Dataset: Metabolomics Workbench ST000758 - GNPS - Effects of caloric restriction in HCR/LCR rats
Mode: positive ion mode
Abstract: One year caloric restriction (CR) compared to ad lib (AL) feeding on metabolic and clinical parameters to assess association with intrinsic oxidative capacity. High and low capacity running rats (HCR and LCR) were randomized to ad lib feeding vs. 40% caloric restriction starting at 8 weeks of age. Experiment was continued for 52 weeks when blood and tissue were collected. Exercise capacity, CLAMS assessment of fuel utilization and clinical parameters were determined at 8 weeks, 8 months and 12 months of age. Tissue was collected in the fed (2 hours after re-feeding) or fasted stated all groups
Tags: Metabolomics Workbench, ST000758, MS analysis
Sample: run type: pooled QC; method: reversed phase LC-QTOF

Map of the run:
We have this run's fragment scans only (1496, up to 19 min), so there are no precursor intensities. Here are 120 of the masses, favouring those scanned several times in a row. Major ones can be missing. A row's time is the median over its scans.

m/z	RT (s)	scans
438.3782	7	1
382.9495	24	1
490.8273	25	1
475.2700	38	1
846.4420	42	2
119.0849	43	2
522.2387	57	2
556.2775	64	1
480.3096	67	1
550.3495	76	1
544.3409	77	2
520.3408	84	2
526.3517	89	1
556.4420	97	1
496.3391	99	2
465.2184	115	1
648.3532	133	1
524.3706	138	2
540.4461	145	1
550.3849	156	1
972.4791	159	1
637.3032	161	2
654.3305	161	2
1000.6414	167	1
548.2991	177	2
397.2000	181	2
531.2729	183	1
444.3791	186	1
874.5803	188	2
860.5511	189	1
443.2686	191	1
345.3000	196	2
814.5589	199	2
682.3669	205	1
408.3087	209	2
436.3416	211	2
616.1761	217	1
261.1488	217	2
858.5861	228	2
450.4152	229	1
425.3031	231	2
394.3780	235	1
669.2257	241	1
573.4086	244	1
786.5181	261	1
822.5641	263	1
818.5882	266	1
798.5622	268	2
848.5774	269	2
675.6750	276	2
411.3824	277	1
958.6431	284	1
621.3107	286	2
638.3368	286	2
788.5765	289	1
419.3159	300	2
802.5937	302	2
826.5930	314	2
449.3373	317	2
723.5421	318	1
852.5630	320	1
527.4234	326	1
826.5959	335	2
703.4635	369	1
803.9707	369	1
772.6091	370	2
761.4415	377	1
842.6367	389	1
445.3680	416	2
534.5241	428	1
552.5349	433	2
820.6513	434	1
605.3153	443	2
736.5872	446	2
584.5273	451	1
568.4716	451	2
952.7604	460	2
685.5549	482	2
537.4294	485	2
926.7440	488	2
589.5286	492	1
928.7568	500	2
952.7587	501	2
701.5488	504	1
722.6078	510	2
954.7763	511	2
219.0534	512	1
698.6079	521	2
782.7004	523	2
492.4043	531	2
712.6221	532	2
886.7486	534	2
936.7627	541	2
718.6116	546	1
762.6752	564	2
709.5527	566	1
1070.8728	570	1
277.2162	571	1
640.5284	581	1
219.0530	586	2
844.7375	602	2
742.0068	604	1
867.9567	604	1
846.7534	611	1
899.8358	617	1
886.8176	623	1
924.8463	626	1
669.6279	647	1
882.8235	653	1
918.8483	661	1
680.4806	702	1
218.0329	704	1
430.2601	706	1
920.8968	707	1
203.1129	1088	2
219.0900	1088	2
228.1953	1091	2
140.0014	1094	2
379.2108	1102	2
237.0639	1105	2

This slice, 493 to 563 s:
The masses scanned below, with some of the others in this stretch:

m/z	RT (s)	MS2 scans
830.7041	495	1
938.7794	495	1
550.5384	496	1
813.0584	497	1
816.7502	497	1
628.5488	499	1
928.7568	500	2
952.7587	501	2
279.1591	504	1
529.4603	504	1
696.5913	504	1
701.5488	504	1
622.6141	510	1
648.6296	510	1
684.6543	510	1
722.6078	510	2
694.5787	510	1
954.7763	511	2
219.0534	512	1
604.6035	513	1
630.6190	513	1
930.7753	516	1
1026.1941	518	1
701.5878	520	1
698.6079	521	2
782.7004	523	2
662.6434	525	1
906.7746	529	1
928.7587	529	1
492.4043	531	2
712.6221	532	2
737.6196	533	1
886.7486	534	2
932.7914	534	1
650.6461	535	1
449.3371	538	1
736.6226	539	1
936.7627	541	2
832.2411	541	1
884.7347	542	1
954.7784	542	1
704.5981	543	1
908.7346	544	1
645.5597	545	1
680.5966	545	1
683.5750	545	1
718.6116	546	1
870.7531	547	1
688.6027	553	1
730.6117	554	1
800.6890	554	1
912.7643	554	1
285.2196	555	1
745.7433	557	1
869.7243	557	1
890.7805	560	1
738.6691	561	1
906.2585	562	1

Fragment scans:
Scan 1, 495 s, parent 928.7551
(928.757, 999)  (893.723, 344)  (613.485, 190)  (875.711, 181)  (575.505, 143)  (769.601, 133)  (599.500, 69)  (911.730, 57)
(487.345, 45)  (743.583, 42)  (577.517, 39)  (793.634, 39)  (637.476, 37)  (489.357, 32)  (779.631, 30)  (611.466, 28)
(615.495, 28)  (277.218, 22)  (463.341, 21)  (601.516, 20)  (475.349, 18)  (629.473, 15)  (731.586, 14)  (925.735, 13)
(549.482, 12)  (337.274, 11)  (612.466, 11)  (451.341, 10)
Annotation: Neutral losses: NH3 to 911.730, H2O + NH3 to 893.723. Assigned product ions: 893.723 C57H97O7+, 875.711 C57H95O6+, 613.485 C39H65O5+. Ion formula probably C57H102NO8+.

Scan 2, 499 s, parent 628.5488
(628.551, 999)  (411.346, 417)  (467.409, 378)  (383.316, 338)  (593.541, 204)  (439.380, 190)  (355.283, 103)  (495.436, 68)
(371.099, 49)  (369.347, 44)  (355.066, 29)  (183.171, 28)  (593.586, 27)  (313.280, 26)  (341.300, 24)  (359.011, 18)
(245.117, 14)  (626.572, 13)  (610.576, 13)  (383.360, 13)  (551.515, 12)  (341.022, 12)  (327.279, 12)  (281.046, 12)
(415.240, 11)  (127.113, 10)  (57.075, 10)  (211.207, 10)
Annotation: Assigned ions: 467.409 C29H55O4+, 411.346 C25H47O4+. Composition C37H74NO6+; not identified further.

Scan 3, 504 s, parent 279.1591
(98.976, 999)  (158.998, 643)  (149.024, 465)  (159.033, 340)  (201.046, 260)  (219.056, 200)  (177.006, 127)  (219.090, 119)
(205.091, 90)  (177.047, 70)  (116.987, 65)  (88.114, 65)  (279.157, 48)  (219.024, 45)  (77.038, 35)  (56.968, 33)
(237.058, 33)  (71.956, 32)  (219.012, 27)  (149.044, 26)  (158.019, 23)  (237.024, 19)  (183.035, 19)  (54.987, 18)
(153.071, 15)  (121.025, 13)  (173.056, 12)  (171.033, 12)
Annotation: Reads as calcium adduct ion (CaC10H27N2O4+).

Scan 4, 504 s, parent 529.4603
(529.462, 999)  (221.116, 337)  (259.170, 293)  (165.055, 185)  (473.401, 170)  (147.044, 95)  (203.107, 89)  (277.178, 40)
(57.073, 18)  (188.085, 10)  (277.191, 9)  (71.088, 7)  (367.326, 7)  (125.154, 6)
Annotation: Neutral losses: C4H8 to 473.401. Fragment formulas: 259.170 C17H23O2+, 165.055 C9H9O3+. Composition C35H61O3+; not identified further.

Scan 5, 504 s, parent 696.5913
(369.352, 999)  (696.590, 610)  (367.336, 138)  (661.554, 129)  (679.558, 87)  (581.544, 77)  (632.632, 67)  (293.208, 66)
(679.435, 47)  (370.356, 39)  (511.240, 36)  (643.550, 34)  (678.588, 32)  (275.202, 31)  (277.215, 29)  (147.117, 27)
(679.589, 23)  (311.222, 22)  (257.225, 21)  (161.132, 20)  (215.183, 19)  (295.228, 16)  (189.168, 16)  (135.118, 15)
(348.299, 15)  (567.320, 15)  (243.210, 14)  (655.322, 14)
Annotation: Neutral losses: H2O + NH3 to 661.554. C45H78NO4+; most likely C45H74O4 as [M+NH4]+. No structure assigned.

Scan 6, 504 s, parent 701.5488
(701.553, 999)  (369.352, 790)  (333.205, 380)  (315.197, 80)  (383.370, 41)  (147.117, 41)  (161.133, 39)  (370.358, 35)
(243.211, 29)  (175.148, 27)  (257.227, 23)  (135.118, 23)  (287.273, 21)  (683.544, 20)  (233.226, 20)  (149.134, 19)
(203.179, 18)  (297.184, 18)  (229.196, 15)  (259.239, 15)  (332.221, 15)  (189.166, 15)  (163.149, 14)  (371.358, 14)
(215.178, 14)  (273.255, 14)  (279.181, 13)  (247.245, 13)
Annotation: Appears at about the same time as scan 5, and the two masses fit one molecule, C45H74O4, as [M+NH4]+ there and [M+Na]+ here. Probably CE 18:3;O2, C45H74O4, as [M+Na]+. This ion alone may not settle the call.

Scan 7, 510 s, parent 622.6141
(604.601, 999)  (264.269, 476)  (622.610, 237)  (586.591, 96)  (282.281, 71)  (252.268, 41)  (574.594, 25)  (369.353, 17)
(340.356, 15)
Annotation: Assigned product ions: 604.601 C40H78NO2+, 264.269 C18H34N+. Lipid: Cer 18:1;O2/22:0 (C40H79NO3, [M+H]+).

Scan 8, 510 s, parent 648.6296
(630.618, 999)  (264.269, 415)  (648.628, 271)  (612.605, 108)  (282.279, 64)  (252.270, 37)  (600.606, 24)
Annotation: Assigned product ions: 630.618 C42H80NO2+, 264.269 C18H34N+. Fragments are those of a ceramide. Mass fits Cer 18:1;O2/24:1, C42H81NO3, as [M+H]+. Double-bond positions are not determined.

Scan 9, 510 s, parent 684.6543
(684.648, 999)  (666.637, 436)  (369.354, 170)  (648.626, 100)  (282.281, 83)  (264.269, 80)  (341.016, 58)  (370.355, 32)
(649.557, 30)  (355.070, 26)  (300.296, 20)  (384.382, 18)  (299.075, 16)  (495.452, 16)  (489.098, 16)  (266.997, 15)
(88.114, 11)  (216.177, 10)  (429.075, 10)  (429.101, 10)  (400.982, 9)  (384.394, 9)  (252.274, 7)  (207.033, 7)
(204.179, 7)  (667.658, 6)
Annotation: Tentatively the lipid Cer 42:0;O4 (C42H85NO5, [M+H]+). A better scan would help confirm this.

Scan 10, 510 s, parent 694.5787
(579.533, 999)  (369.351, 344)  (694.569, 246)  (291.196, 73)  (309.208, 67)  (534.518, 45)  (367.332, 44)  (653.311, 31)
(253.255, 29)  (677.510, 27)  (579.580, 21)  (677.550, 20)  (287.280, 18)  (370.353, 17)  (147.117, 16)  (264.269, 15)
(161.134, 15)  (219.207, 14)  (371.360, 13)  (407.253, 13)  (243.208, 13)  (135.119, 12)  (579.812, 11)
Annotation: Peaks explained: 579.533 C37H71O4+, 369.351 C27H45+, 309.208 C18H29O4+, 291.196 C18H27O3+. C45H76NO4+; most likely C45H72O4 as [M+NH4]+. No structure assigned.

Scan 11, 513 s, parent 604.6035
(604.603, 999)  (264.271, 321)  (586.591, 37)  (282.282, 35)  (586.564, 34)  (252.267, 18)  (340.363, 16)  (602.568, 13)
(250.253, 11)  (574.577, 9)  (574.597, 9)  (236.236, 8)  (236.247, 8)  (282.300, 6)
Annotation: Appears at about the same time as scan 7, and together they fit one molecule, C40H79NO3, as [M+H]+ there and [M+H-H2O]+ here. So this ion is probably C40H78NO2+.

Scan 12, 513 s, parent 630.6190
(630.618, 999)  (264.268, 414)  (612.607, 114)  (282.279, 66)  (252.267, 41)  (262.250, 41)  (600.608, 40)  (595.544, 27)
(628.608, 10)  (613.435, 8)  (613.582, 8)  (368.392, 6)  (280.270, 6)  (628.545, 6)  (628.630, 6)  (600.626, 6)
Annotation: Appears at about the same time as scan 8, and the two masses fit one molecule, C42H81NO3, as [M+H]+ there and [M+H-H2O]+ here. That would make the ion C42H80NO2+.

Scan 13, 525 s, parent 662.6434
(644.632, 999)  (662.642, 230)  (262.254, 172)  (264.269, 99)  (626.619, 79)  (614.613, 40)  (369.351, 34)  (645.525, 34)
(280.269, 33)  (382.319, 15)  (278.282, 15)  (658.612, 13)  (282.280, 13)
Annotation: Assigned ions: 644.632 C43H82NO2+, 264.269 C18H34N+, 262.254 C18H32N+. C43H84NO3+; most likely C43H83NO3 as [M+H]+. No structure assigned.

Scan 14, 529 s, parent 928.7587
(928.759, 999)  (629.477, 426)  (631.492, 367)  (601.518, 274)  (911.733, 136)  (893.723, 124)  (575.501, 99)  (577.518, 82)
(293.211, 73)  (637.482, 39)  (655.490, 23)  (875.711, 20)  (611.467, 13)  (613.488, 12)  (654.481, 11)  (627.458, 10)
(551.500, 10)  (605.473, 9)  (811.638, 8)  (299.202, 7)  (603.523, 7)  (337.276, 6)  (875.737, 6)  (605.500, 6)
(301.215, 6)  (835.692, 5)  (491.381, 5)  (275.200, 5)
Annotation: Composition C55H103NNaO8+; not identified further. This ion alone may not settle the call.

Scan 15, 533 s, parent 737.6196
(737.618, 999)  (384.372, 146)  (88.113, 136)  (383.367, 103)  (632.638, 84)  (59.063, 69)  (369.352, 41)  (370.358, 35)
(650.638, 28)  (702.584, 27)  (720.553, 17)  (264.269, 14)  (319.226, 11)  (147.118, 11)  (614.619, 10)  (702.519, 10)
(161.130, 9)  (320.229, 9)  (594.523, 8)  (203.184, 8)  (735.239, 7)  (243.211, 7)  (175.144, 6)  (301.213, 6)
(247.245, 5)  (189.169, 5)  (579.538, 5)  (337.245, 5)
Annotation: Composition C47H81N2O4+; not identified further. This ion alone may not settle the call.

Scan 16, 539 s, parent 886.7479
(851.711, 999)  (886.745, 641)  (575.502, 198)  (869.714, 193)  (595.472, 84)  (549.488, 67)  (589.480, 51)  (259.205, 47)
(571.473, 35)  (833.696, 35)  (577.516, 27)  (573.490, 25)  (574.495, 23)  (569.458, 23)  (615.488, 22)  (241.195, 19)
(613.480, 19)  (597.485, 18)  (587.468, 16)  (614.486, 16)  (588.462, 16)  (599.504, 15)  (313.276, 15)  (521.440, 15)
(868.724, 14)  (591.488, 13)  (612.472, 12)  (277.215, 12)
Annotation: Peaks explained: 851.711 C55H95O6+, 575.502 C37H67O4+, 549.488 C35H65O4+. Ion formula probably C55H100NO7+.

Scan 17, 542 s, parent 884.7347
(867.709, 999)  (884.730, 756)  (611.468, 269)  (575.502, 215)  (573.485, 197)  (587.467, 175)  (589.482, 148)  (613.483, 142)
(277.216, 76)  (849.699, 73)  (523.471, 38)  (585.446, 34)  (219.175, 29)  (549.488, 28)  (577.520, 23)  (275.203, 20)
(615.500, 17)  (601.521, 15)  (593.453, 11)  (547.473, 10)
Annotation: Fragment formulas: 867.709 C55H95O7+, 611.468 C39H63O5+. C55H98NO7+; most likely C55H94O7 as [M+NH4]+. No structure assigned.

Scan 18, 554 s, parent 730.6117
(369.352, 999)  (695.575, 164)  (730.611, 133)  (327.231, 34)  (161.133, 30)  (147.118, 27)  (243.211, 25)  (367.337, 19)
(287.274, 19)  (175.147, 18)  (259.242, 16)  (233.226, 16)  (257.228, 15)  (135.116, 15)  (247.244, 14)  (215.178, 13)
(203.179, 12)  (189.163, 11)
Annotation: Neutral losses: H2O + NH3 to 695.575. Fragments: 695.575 C49H75O2+, 369.352 C27H45+. Probably CE 22:6;O, C49H76O3, as [M+NH4]+.

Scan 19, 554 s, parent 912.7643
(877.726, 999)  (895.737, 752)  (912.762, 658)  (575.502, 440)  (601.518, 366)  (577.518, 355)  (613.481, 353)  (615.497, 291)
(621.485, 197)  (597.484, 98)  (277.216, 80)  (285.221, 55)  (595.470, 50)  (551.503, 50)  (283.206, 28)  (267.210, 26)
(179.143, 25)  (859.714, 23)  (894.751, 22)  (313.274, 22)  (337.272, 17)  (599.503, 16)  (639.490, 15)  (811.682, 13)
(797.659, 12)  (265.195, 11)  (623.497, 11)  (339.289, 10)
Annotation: Assigned ions: 895.737 C57H99O7+, 877.726 C57H97O6+. Ion formula probably C57H102NO7+.

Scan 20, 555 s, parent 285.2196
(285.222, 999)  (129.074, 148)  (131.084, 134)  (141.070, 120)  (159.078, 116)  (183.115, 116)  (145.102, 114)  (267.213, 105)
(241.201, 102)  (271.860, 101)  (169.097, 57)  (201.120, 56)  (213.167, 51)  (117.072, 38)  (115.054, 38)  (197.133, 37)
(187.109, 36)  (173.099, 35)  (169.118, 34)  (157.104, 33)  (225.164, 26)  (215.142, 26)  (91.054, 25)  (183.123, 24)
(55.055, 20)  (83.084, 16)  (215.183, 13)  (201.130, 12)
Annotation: Composition C20H29O+; not identified further. A better scan would help confirm this.

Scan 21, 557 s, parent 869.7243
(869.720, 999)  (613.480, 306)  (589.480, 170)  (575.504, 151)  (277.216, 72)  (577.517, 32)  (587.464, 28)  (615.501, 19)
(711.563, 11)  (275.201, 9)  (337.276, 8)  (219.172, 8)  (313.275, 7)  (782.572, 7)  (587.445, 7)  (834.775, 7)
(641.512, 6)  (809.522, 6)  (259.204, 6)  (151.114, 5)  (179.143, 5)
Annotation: Peaks explained: 613.480 C39H65O5+, 575.504 C37H67O4+. Ion formula probably C55H97O7+.

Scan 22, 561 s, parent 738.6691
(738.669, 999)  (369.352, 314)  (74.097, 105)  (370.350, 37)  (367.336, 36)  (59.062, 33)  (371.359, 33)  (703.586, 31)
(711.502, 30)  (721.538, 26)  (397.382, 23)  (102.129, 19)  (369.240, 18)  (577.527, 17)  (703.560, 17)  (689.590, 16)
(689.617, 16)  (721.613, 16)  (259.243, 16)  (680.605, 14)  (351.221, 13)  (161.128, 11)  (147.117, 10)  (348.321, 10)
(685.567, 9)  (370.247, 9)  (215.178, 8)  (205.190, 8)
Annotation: By mass alone: 102.129 C6H16N+, 74.097 C4H12N+.

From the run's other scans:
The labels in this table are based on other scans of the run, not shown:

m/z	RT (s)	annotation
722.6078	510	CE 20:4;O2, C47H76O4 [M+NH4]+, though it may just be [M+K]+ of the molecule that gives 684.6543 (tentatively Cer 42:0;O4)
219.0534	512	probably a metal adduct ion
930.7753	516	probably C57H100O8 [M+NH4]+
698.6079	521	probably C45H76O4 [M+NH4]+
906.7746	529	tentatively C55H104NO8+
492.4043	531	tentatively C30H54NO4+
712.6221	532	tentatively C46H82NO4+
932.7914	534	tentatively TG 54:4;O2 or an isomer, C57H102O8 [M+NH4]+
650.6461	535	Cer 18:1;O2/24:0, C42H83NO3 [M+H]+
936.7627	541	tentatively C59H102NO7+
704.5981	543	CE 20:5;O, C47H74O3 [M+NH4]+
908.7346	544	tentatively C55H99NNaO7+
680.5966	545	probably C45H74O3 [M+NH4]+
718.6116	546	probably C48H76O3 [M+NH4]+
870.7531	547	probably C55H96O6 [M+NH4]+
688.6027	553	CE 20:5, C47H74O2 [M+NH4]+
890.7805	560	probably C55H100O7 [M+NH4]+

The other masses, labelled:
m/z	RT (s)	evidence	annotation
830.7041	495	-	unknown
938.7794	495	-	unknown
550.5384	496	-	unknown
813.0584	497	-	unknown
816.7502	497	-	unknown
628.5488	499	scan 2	C37H74NO6+
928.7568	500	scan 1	tentatively C57H102NO8+
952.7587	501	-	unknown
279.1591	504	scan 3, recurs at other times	probably a calcium adduct ion (perhaps background, or a peak's tail)
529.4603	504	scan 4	C35H61O3+
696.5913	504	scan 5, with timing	probably [M+NH4]+ of the molecule that gives 701.5488 (likely CE 18:3;O2)
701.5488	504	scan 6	likely CE 18:3;O2, C45H74O4 [M+Na]+
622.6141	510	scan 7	Cer 18:1;O2/22:0, C40H79NO3 [M+H]+
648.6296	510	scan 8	Cer 18:1;O2/24:1, C42H81NO3 [M+H]+
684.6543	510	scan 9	tentatively Cer 42:0;O4, C42H85NO5 [M+H]+
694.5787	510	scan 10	probably C45H72O4 [M+NH4]+
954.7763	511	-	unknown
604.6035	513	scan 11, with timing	probably [M+H-H2O]+ of the molecule that gives 622.6141 (Cer 18:1;O2/22:0)
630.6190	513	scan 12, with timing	probably [M+H-H2O]+ of the molecule that gives 648.6296 (Cer 18:1;O2/24:1)
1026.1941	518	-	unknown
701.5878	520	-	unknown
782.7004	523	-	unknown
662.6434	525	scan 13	probably C43H83NO3 [M+H]+
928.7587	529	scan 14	probably C55H103NNaO8+
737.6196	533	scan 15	probably C47H81N2O4+
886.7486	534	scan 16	tentatively C55H100NO7+
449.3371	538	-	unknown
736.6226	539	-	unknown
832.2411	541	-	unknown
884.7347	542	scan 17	probably C55H94O7 [M+NH4]+
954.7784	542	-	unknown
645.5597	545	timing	probably [M+H-H2O]+ of the molecule that gives 680.5966 (C45H74O3)
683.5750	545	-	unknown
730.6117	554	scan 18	likely CE 22:6;O, C49H76O3 [M+NH4]+
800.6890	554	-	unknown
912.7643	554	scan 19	tentatively C57H102NO7+
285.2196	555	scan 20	probably C20H29O+
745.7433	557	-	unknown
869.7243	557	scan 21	tentatively C55H97O7+
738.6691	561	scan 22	unknown
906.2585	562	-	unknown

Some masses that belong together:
- At 504 s, 2 masses probably come from one molecule, likely CE 18:3;O2 (C45H74O4): 701.5488 [M+Na]+ and 696.5913 [M+NH4]+.
- At 510 s, 2 masses probably come from one molecule, Cer 18:1;O2/22:0 (C40H79NO3): 622.6141 [M+H]+ and 604.6035 [M+H-H2O]+.
- At 510 s, 2 masses probably come from one molecule, Cer 18:1;O2/24:1 (C42H81NO3): 648.6296 [M+H]+ and 630.6190 [M+H-H2O]+.
- At 545 s, 2 masses probably come from one molecule, C45H74O3: 680.5966 [M+NH4]+ and 645.5597 [M+H-H2O]+.